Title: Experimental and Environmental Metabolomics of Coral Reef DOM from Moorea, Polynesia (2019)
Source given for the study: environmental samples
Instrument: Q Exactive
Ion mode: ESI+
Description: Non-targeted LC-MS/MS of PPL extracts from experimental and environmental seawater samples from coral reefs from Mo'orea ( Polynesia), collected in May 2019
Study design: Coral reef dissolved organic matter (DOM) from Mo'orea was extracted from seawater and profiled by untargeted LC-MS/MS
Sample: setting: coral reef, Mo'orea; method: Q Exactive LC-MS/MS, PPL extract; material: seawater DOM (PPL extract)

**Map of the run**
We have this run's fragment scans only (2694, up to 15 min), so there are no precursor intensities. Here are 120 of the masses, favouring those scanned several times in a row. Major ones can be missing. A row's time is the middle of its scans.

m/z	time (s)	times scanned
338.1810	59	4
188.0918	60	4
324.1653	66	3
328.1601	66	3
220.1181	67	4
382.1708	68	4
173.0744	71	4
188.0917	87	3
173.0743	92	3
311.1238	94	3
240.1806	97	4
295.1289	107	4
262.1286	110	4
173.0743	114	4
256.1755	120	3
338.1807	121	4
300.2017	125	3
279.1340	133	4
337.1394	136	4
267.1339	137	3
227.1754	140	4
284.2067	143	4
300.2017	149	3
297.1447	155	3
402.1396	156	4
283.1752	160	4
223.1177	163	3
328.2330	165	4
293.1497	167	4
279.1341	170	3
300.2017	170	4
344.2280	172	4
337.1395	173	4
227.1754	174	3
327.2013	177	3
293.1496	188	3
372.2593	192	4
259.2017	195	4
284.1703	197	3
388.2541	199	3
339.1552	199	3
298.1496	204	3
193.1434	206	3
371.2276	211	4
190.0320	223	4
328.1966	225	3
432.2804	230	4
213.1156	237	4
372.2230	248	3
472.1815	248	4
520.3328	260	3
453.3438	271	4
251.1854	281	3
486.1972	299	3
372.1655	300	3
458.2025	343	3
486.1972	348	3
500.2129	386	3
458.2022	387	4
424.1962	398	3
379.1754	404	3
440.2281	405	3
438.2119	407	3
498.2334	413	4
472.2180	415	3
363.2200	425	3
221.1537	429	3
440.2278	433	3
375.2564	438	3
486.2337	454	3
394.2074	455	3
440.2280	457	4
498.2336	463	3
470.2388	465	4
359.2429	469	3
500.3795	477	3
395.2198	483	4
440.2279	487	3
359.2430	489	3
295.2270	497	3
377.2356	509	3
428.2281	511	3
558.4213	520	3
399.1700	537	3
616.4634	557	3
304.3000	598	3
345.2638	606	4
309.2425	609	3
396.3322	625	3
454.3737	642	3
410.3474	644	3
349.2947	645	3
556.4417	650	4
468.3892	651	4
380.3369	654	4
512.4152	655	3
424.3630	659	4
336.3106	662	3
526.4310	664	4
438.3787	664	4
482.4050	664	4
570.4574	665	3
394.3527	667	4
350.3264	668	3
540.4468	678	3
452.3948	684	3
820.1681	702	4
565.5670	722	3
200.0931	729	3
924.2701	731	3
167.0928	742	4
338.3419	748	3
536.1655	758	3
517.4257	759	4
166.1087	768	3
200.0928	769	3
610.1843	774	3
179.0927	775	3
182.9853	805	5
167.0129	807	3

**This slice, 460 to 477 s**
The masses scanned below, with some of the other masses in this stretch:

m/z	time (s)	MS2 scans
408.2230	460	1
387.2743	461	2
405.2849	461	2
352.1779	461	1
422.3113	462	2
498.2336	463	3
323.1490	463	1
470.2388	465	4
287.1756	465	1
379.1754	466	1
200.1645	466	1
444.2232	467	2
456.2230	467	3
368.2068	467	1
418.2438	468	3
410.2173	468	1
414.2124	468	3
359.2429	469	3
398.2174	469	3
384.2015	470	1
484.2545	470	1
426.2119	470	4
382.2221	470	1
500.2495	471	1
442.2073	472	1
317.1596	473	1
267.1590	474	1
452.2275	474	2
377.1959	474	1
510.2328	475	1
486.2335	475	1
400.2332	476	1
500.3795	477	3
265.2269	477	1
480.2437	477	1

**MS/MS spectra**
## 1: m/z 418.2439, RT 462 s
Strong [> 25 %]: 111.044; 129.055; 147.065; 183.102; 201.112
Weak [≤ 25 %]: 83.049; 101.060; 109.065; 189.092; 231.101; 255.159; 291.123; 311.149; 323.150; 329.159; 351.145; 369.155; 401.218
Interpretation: The ion is C20H36NO8+. (p = 1.00).
Peak formulas, by exact mass: 83.049 = C5H7O+; 101.060 = C5H9O2+; 111.044 = C6H7O2+; 129.055 = C6H9O3+; 147.065 = C6H11O4+; 183.102 = C10H15O3+; 189.092 = C12H13O2+; 201.112 = C10H17O4+; 255.159 = C14H23O4+; 329.159 = C16H25O7+; 401.218 = C20H33O8+

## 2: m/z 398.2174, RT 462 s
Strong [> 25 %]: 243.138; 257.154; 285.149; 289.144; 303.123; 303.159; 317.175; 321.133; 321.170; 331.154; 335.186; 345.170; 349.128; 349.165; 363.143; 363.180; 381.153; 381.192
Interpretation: Ion C20H32NO7+, likely [M+NH4]+ of C20H28O7; structure open. (p = 0.96).
Peak formulas, by exact mass: 257.154 = C17H21O2+; 285.149 = C18H21O3+; 289.144 = C17H21O4+; 303.123 = C17H19O5+; 303.159 = C18H23O4+; 317.175 = C19H25O4+; 321.133 = C17H21O6+; 321.170 = C18H25O5+; 331.154 = C19H23O5+; 335.186 = C19H27O5+; 345.170 = C20H25O5+; 349.165 = C19H25O6+; 363.180 = C20H27O6+; 381.192 = C20H29O7+

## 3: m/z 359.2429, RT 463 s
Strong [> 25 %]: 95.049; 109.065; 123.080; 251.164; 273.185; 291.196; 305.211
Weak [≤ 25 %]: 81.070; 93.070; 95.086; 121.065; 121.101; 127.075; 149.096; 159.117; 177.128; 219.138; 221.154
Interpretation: Ion C19H35O6+, likely [M+H]+ of C19H34O6; structure open. (p = 0.97).
Peak formulas, by exact mass: 81.070 = C6H9+; 93.070 = C7H9+; 95.049 = C6H7O+; 95.086 = C7H11+; 109.065 = C7H9O+; 121.065 = C8H9O+; 121.101 = C9H13+; 123.080 = C8H11O+; 127.075 = C7H11O2+; 149.096 = C10H13O+; 159.117 = C12H15+; 177.128 = C12H17O+; 273.185 = C18H25O2+; 291.196 = C18H27O3+; 305.211 = C19H29O3+

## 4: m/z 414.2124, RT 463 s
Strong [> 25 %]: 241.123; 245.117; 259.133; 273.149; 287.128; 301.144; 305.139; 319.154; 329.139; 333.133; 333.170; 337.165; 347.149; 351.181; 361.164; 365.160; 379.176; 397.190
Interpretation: Ion C20H32NO8+, likely [M+NH4]+ of C20H28O8; structure open. (p = 0.96).
Peak formulas, by exact mass: 273.149 = C17H21O3+; 287.128 = C17H19O4+; 301.144 = C18H21O4+; 305.139 = C17H21O5+; 319.154 = C18H23O5+; 329.139 = C19H21O5+; 333.133 = C18H21O6+; 333.170 = C19H25O5+; 337.165 = C18H25O6+; 347.149 = C19H23O6+; 351.181 = C19H27O6+; 361.164 = C20H25O6+; 365.160 = C19H25O7+; 379.176 = C20H27O7+

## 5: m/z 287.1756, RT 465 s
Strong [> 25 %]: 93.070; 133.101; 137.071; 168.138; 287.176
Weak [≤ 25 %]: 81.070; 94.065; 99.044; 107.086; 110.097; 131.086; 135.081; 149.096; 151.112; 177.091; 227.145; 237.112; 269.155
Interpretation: Best ion formula, uncertain: C17H23N2O2+. (p = 0.54).
Peak formulas, by exact mass: 81.070 = C6H9+; 93.070 = C7H9+; 94.065 = C6H8N+; 99.044 = C5H7O2+; 107.086 = C8H11+; 110.097 = C7H12N+; 131.086 = C10H11+; 133.101 = C10H13+; 135.081 = C9H11O+; 137.071 = C7H9N2O+; 149.096 = C10H13O+; 151.112 = C10H15O+; 168.138 = C10H18NO+; 177.091 = C11H13O2+; 287.176 = C17H23N2O2+ precursor
Candidates for C17H22N2O2 [M+H]+, with the chance of each: CC1(C)OC2(C)CCC1C1C2N1C(=O)Nc1ccccc1 (0.38); not listed (0.62)

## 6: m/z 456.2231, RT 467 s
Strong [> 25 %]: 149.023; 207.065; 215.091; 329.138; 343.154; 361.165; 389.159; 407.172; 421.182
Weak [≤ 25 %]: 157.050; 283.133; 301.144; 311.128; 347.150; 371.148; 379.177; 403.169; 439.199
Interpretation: Ion C22H34NO9+, likely [M+NH4]+ of C22H30O9; structure open. (p = 0.96).
Peak formulas, by exact mass: 149.023 = C8H5O3+; 157.050 = C7H9O4+; 207.065 = C11H11O4+; 215.091 = C10H15O5+; 311.128 = C19H19O4+; 329.138 = C19H21O5+; 343.154 = C20H23O5+; 347.150 = C19H23O6+; 361.165 = C20H25O6+; 371.148 = C21H23O6+; 379.177 = C20H27O7+; 389.159 = C21H25O7+; 407.172 = C21H27O8+

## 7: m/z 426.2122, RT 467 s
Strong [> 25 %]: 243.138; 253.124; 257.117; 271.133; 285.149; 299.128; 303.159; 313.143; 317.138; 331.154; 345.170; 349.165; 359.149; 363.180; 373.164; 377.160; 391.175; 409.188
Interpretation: Ion C21H32NO8+, likely [M+NH4]+ of C21H28O8; structure open. (p = 0.95).
Peak formulas, by exact mass: 243.138 = C16H19O2+; 285.149 = C18H21O3+; 299.128 = C18H19O4+; 303.159 = C18H23O4+; 313.143 = C19H21O4+; 317.138 = C18H21O5+; 331.154 = C19H23O5+; 345.170 = C20H25O5+; 349.165 = C19H25O6+; 359.149 = C20H23O6+; 363.180 = C20H27O6+; 373.164 = C21H25O6+; 377.160 = C20H25O7+; 391.175 = C21H27O7+

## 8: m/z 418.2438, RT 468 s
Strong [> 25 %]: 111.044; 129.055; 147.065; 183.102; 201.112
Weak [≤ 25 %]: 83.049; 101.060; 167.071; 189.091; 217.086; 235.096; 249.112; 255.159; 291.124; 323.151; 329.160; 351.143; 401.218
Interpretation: The ion is C20H36NO8+. (p = 1.00).
Peak formulas, by exact mass: 83.049 = C5H7O+; 101.060 = C5H9O2+; 111.044 = C6H7O2+; 129.055 = C6H9O3+; 147.065 = C6H11O4+; 167.071 = C9H11O3+; 183.102 = C10H15O3+; 189.091 = C12H13O2+; 201.112 = C10H17O4+; 217.086 = C13H13O3+; 255.159 = C14H23O4+; 329.160 = C16H25O7+; 401.218 = C20H33O8+

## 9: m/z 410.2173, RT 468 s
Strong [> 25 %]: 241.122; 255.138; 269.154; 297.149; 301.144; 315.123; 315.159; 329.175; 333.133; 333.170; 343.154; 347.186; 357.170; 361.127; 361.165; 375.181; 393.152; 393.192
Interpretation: Ion C21H32NO7+, likely [M+NH4]+ of C21H28O7; structure open. (p = 0.95).
Peak formulas, by exact mass: 269.154 = C18H21O2+; 297.149 = C19H21O3+; 301.144 = C18H21O4+; 315.123 = C18H19O5+; 315.159 = C19H23O4+; 329.175 = C20H25O4+; 333.133 = C18H21O6+; 333.170 = C19H25O5+; 343.154 = C20H23O5+; 347.186 = C20H27O5+; 357.170 = C21H25O5+; 361.165 = C20H25O6+; 375.181 = C21H27O6+; 393.192 = C21H29O7+

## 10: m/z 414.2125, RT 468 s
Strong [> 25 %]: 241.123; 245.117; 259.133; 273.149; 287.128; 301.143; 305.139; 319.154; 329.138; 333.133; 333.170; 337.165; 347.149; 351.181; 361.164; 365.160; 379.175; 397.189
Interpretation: Ion C20H32NO8+, likely [M+NH4]+ of C20H28O8; structure open. (p = 0.98).
Peak formulas, by exact mass: 273.149 = C17H21O3+; 287.128 = C17H19O4+; 301.143 = C18H21O4+; 305.139 = C17H21O5+; 319.154 = C18H23O5+; 329.138 = C19H21O5+; 333.133 = C18H21O6+; 333.170 = C19H25O5+; 337.165 = C18H25O6+; 347.149 = C19H23O6+; 351.181 = C19H27O6+; 361.164 = C20H25O6+; 365.160 = C19H25O7+; 379.175 = C20H27O7+

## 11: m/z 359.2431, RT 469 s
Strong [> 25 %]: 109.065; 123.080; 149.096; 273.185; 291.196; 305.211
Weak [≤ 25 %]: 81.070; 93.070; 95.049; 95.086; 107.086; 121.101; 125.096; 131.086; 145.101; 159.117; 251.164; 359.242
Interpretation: Ion C19H35O6+, likely [M+H]+ of C19H34O6; structure open. (p = 0.97).
Peak formulas, by exact mass: 81.070 = C6H9+; 93.070 = C7H9+; 95.049 = C6H7O+; 95.086 = C7H11+; 107.086 = C8H11+; 109.065 = C7H9O+; 121.101 = C9H13+; 123.080 = C8H11O+; 125.096 = C8H13O+; 131.086 = C10H11+; 145.101 = C11H13+; 149.096 = C10H13O+; 159.117 = C12H15+; 273.185 = C18H25O2+; 291.196 = C18H27O3+; 305.211 = C19H29O3+; 359.242 = C19H35O6+ precursor

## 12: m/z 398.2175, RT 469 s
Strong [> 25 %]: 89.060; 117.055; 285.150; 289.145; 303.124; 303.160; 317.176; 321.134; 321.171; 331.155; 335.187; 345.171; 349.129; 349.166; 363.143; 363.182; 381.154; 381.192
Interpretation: Ion C20H32NO7+, likely [M+NH4]+ of C20H28O7; structure open. (p = 0.97).
Peak formulas, by exact mass: 89.060 = C4H9O2+; 117.055 = C5H9O3+; 285.150 = C18H21O3+; 289.145 = C17H21O4+; 303.124 = C17H19O5+; 303.160 = C18H23O4+; 317.176 = C19H25O4+; 321.134 = C17H21O6+; 331.155 = C19H23O5+; 345.171 = C20H25O5+; 349.166 = C19H25O6+; 363.182 = C20H27O6+; 381.192 = C20H29O7+

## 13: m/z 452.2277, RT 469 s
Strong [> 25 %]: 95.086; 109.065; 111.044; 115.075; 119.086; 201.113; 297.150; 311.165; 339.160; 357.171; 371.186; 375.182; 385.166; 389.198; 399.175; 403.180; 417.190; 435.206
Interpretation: Ion C23H34NO8+, likely [M+NH4]+ of C23H30O8; structure open. (p = 0.94).
Peak formulas, by exact mass: 95.086 = C7H11+; 109.065 = C7H9O+; 111.044 = C6H7O2+; 115.075 = C6H11O2+; 119.086 = C9H11+; 201.113 = C10H17O4+; 311.165 = C20H23O3+; 339.160 = C21H23O4+; 357.171 = C21H25O5+; 371.186 = C22H27O5+; 385.166 = C22H25O6+; 417.190 = C23H29O7+

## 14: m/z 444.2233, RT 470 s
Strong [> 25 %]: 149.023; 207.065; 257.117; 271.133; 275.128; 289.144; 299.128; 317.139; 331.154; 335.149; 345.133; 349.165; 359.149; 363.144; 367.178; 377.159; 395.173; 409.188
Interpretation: Ion C21H34NO9+, likely [M+NH4]+ of C21H30O9; structure open. (p = 0.95).
Peak formulas, by exact mass: 149.023 = C8H5O3+; 207.065 = C11H11O4+; 299.128 = C18H19O4+; 317.139 = C18H21O5+; 331.154 = C19H23O5+; 335.149 = C18H23O6+; 345.133 = C19H21O6+; 349.165 = C19H25O6+; 359.149 = C20H23O6+; 363.144 = C19H23O7+; 377.159 = C20H25O7+

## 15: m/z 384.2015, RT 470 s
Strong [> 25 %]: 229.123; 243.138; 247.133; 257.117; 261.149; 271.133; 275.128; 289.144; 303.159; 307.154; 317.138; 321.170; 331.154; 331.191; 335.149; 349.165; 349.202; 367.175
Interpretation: Ion C19H30NO7+, likely [M+NH4]+ of C19H26O7; structure open. (p = 0.97).
Peak formulas, by exact mass: 243.138 = C16H19O2+; 247.133 = C15H19O3+; 257.117 = C16H17O3+; 261.149 = C16H21O3+; 271.133 = C17H19O3+; 275.128 = C16H19O4+; 289.144 = C17H21O4+; 303.159 = C18H23O4+; 307.154 = C17H23O5+; 317.138 = C18H21O5+; 321.170 = C18H25O5+; 331.154 = C19H23O5+; 335.149 = C18H23O6+; 349.165 = C19H25O6+; 367.175 = C19H27O7+

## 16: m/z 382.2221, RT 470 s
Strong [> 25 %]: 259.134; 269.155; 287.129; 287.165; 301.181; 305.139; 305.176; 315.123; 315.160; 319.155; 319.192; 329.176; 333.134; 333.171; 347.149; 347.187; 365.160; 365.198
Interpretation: Ion C20H32NO6+, likely [M+NH4]+ of C20H28O6; structure open. (p = 0.98).
Peak formulas, by exact mass: 269.155 = C18H21O2+; 287.129 = C17H19O4+; 287.165 = C18H23O3+; 301.181 = C19H25O3+; 305.139 = C17H21O5+; 305.176 = C18H25O4+; 315.160 = C19H23O4+; 319.155 = C18H23O5+; 319.192 = C19H27O4+; 329.176 = C20H25O4+; 347.187 = C20H27O5+

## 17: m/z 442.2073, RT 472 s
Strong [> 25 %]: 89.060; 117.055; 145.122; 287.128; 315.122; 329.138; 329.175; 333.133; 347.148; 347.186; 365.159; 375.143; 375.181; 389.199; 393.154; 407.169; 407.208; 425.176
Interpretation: Ion C21H32NO9+, likely [M+NH4]+ of C21H28O9; structure open. (p = 0.96).
Peak formulas, by exact mass: 89.060 = C4H9O2+; 117.055 = C5H9O3+; 145.122 = C8H17O2+; 315.122 = C18H19O5+; 329.138 = C19H21O5+; 329.175 = C20H25O4+; 333.133 = C18H21O6+; 347.148 = C19H23O6+; 347.186 = C20H27O5+; 365.159 = C19H25O7+; 375.143 = C20H23O7+; 393.154 = C20H25O8+; 407.169 = C21H27O8+

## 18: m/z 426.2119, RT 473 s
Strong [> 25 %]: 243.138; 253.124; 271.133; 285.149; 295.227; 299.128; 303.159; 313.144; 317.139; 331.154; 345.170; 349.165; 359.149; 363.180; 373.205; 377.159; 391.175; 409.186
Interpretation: Ion C21H32NO8+, likely [M+NH4]+ of C21H28O8; structure open. (p = 0.97).
Peak formulas, by exact mass: 243.138 = C16H19O2+; 285.149 = C18H21O3+; 295.227 = C18H31O3+; 299.128 = C18H19O4+; 303.159 = C18H23O4+; 313.144 = C19H21O4+; 317.139 = C18H21O5+; 331.154 = C19H23O5+; 345.170 = C20H25O5+; 349.165 = C19H25O6+; 359.149 = C20H23O6+; 363.180 = C20H27O6+; 377.159 = C20H25O7+; 391.175 = C21H27O7+; 409.186 = C21H29O8+

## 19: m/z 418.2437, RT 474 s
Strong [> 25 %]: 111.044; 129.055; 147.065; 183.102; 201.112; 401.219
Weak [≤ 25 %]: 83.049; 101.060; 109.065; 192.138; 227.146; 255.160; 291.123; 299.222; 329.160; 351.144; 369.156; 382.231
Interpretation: The ion is C20H36NO8+. (p = 1.00).
Peak formulas, by exact mass: 83.049 = C5H7O+; 101.060 = C5H9O2+; 109.065 = C7H9O+; 111.044 = C6H7O2+; 129.055 = C6H9O3+; 147.065 = C6H11O4+; 183.102 = C10H15O3+; 192.138 = C12H18NO+; 201.112 = C10H17O4+; 255.160 = C14H23O4+; 329.160 = C16H25O7+; 401.219 = C20H33O8+

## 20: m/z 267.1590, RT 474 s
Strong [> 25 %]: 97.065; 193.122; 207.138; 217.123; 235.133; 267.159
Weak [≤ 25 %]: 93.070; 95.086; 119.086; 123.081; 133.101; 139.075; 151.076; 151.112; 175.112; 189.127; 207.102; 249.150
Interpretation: The ion is C15H23O4+. (p = 1.00).
Peak formulas, by exact mass: 93.070 = C7H9+; 95.086 = C7H11+; 97.065 = C6H9O+; 119.086 = C9H11+; 123.081 = C8H11O+; 133.101 = C10H13+; 139.075 = C8H11O2+; 151.076 = C9H11O2+; 151.112 = C10H15O+; 175.112 = C12H15O+; 189.127 = C13H17O+; 193.122 = C12H17O2+; 207.102 = C12H15O3+; 207.138 = C13H19O2+; 217.123 = C14H17O2+; 235.133 = C14H19O3+; 267.159 = C15H23O4+ precursor

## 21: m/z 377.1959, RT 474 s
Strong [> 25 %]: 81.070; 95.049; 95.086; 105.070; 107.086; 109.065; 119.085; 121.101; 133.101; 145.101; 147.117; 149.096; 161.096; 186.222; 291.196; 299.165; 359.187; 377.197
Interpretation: The ion is C21H29O6+. (p = 1.00).
Peak formulas, by exact mass: 81.070 = C6H9+; 95.049 = C6H7O+; 95.086 = C7H11+; 105.070 = C8H9+; 107.086 = C8H11+; 109.065 = C7H9O+; 119.085 = C9H11+; 121.101 = C9H13+; 133.101 = C10H13+; 145.101 = C11H13+; 147.117 = C11H15+; 149.096 = C10H13O+; 161.096 = C11H13O+; 291.196 = C18H27O3+; 299.165 = C19H23O3+; 377.197 = C21H29O6+ precursor

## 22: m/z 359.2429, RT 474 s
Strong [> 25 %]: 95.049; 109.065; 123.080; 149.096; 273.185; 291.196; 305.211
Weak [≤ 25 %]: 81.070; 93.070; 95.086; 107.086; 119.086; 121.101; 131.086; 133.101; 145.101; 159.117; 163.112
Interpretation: Ion C19H35O6+, likely [M+H]+ of C19H34O6; structure open. (p = 0.95).
Peak formulas, by exact mass: 81.070 = C6H9+; 93.070 = C7H9+; 95.049 = C6H7O+; 95.086 = C7H11+; 107.086 = C8H11+; 109.065 = C7H9O+; 119.086 = C9H11+; 121.101 = C9H13+; 123.080 = C8H11O+; 131.086 = C10H11+; 133.101 = C10H13+; 145.101 = C11H13+; 149.096 = C10H13O+; 159.117 = C12H15+; 163.112 = C11H15O+; 273.185 = C18H25O2+; 291.196 = C18H27O3+; 305.211 = C19H29O3+

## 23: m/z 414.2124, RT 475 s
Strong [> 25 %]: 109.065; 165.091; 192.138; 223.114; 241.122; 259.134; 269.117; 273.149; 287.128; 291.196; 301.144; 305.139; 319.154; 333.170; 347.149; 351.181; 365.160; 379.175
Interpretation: The ion is C20H32NO8+. (p = 1.00).
Peak formulas, by exact mass: 109.065 = C7H9O+; 165.091 = C10H13O2+; 192.138 = C12H18NO+; 269.117 = C17H17O3+; 273.149 = C17H21O3+; 287.128 = C17H19O4+; 291.196 = C18H27O3+; 301.144 = C18H21O4+; 305.139 = C17H21O5+; 319.154 = C18H23O5+; 333.170 = C19H25O5+; 347.149 = C19H23O6+; 351.181 = C19H27O6+; 365.160 = C19H25O7+; 379.175 = C20H27O7+

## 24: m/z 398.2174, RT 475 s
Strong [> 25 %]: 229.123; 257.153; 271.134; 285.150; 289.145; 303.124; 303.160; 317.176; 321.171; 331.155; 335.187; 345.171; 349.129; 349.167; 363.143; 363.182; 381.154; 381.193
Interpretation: The ion is C20H32NO7+. (p = 1.00).
Peak formulas, by exact mass: 257.153 = C17H21O2+; 271.134 = C17H19O3+; 285.150 = C18H21O3+; 289.145 = C17H21O4+; 303.160 = C18H23O4+; 317.176 = C19H25O4+; 321.171 = C18H25O5+; 331.155 = C19H23O5+; 345.171 = C20H25O5+; 363.182 = C20H27O6+

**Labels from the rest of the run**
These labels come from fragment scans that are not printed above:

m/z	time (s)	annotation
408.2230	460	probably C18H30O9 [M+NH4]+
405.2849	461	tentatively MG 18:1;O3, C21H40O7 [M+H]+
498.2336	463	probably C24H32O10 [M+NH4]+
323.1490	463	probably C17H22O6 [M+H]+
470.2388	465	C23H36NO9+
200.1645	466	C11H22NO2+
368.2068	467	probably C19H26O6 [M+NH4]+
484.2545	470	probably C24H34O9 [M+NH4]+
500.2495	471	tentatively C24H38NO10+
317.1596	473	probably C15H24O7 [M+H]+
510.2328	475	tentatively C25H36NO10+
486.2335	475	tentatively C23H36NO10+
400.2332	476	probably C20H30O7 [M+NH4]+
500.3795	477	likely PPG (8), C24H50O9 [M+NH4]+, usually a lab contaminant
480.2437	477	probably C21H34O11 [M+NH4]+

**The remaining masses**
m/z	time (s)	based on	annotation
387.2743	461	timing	probably [M+H-H2O]+ of the molecule that gives 405.2849 (tentatively MG 18:1;O3)
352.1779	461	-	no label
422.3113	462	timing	probably [M+NH4]+ of the molecule that gives 405.2849 (tentatively MG 18:1;O3)
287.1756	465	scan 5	tentatively C17H23N2O2+
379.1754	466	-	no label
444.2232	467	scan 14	probably C21H30O9 [M+NH4]+
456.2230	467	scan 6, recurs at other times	probably C22H30O9 [M+NH4]+ (perhaps background, or a peak's tail)
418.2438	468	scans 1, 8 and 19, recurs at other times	C20H36NO8+ (perhaps background, or a peak's tail)
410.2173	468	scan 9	probably C21H28O7 [M+NH4]+
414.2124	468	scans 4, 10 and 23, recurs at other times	probably C20H28O8 [M+NH4]+ (perhaps background, or a peak's tail)
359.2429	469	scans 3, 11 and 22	probably C19H34O6 [M+H]+
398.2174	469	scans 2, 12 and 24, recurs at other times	probably C20H28O7 [M+NH4]+ (perhaps background, or a peak's tail)
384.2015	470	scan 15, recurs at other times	probably C19H26O7 [M+NH4]+ (perhaps background, or a peak's tail)
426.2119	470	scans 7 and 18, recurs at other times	probably C21H28O8 [M+NH4]+ (perhaps background, or a peak's tail)
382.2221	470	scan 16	probably C20H28O6 [M+NH4]+
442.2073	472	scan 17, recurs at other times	probably C21H28O9 [M+NH4]+ (perhaps background, or a peak's tail)
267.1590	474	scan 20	C15H23O4+
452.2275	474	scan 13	probably C23H30O8 [M+NH4]+
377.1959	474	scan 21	C21H29O6+
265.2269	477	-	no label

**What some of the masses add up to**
- At 461 s, 3 masses probably come from one molecule, tentatively MG 18:1;O3 (C21H40O7): 405.2849 [M+H]+, 422.3113 [M+NH4]+ and 387.2743 [M+H-H2O]+.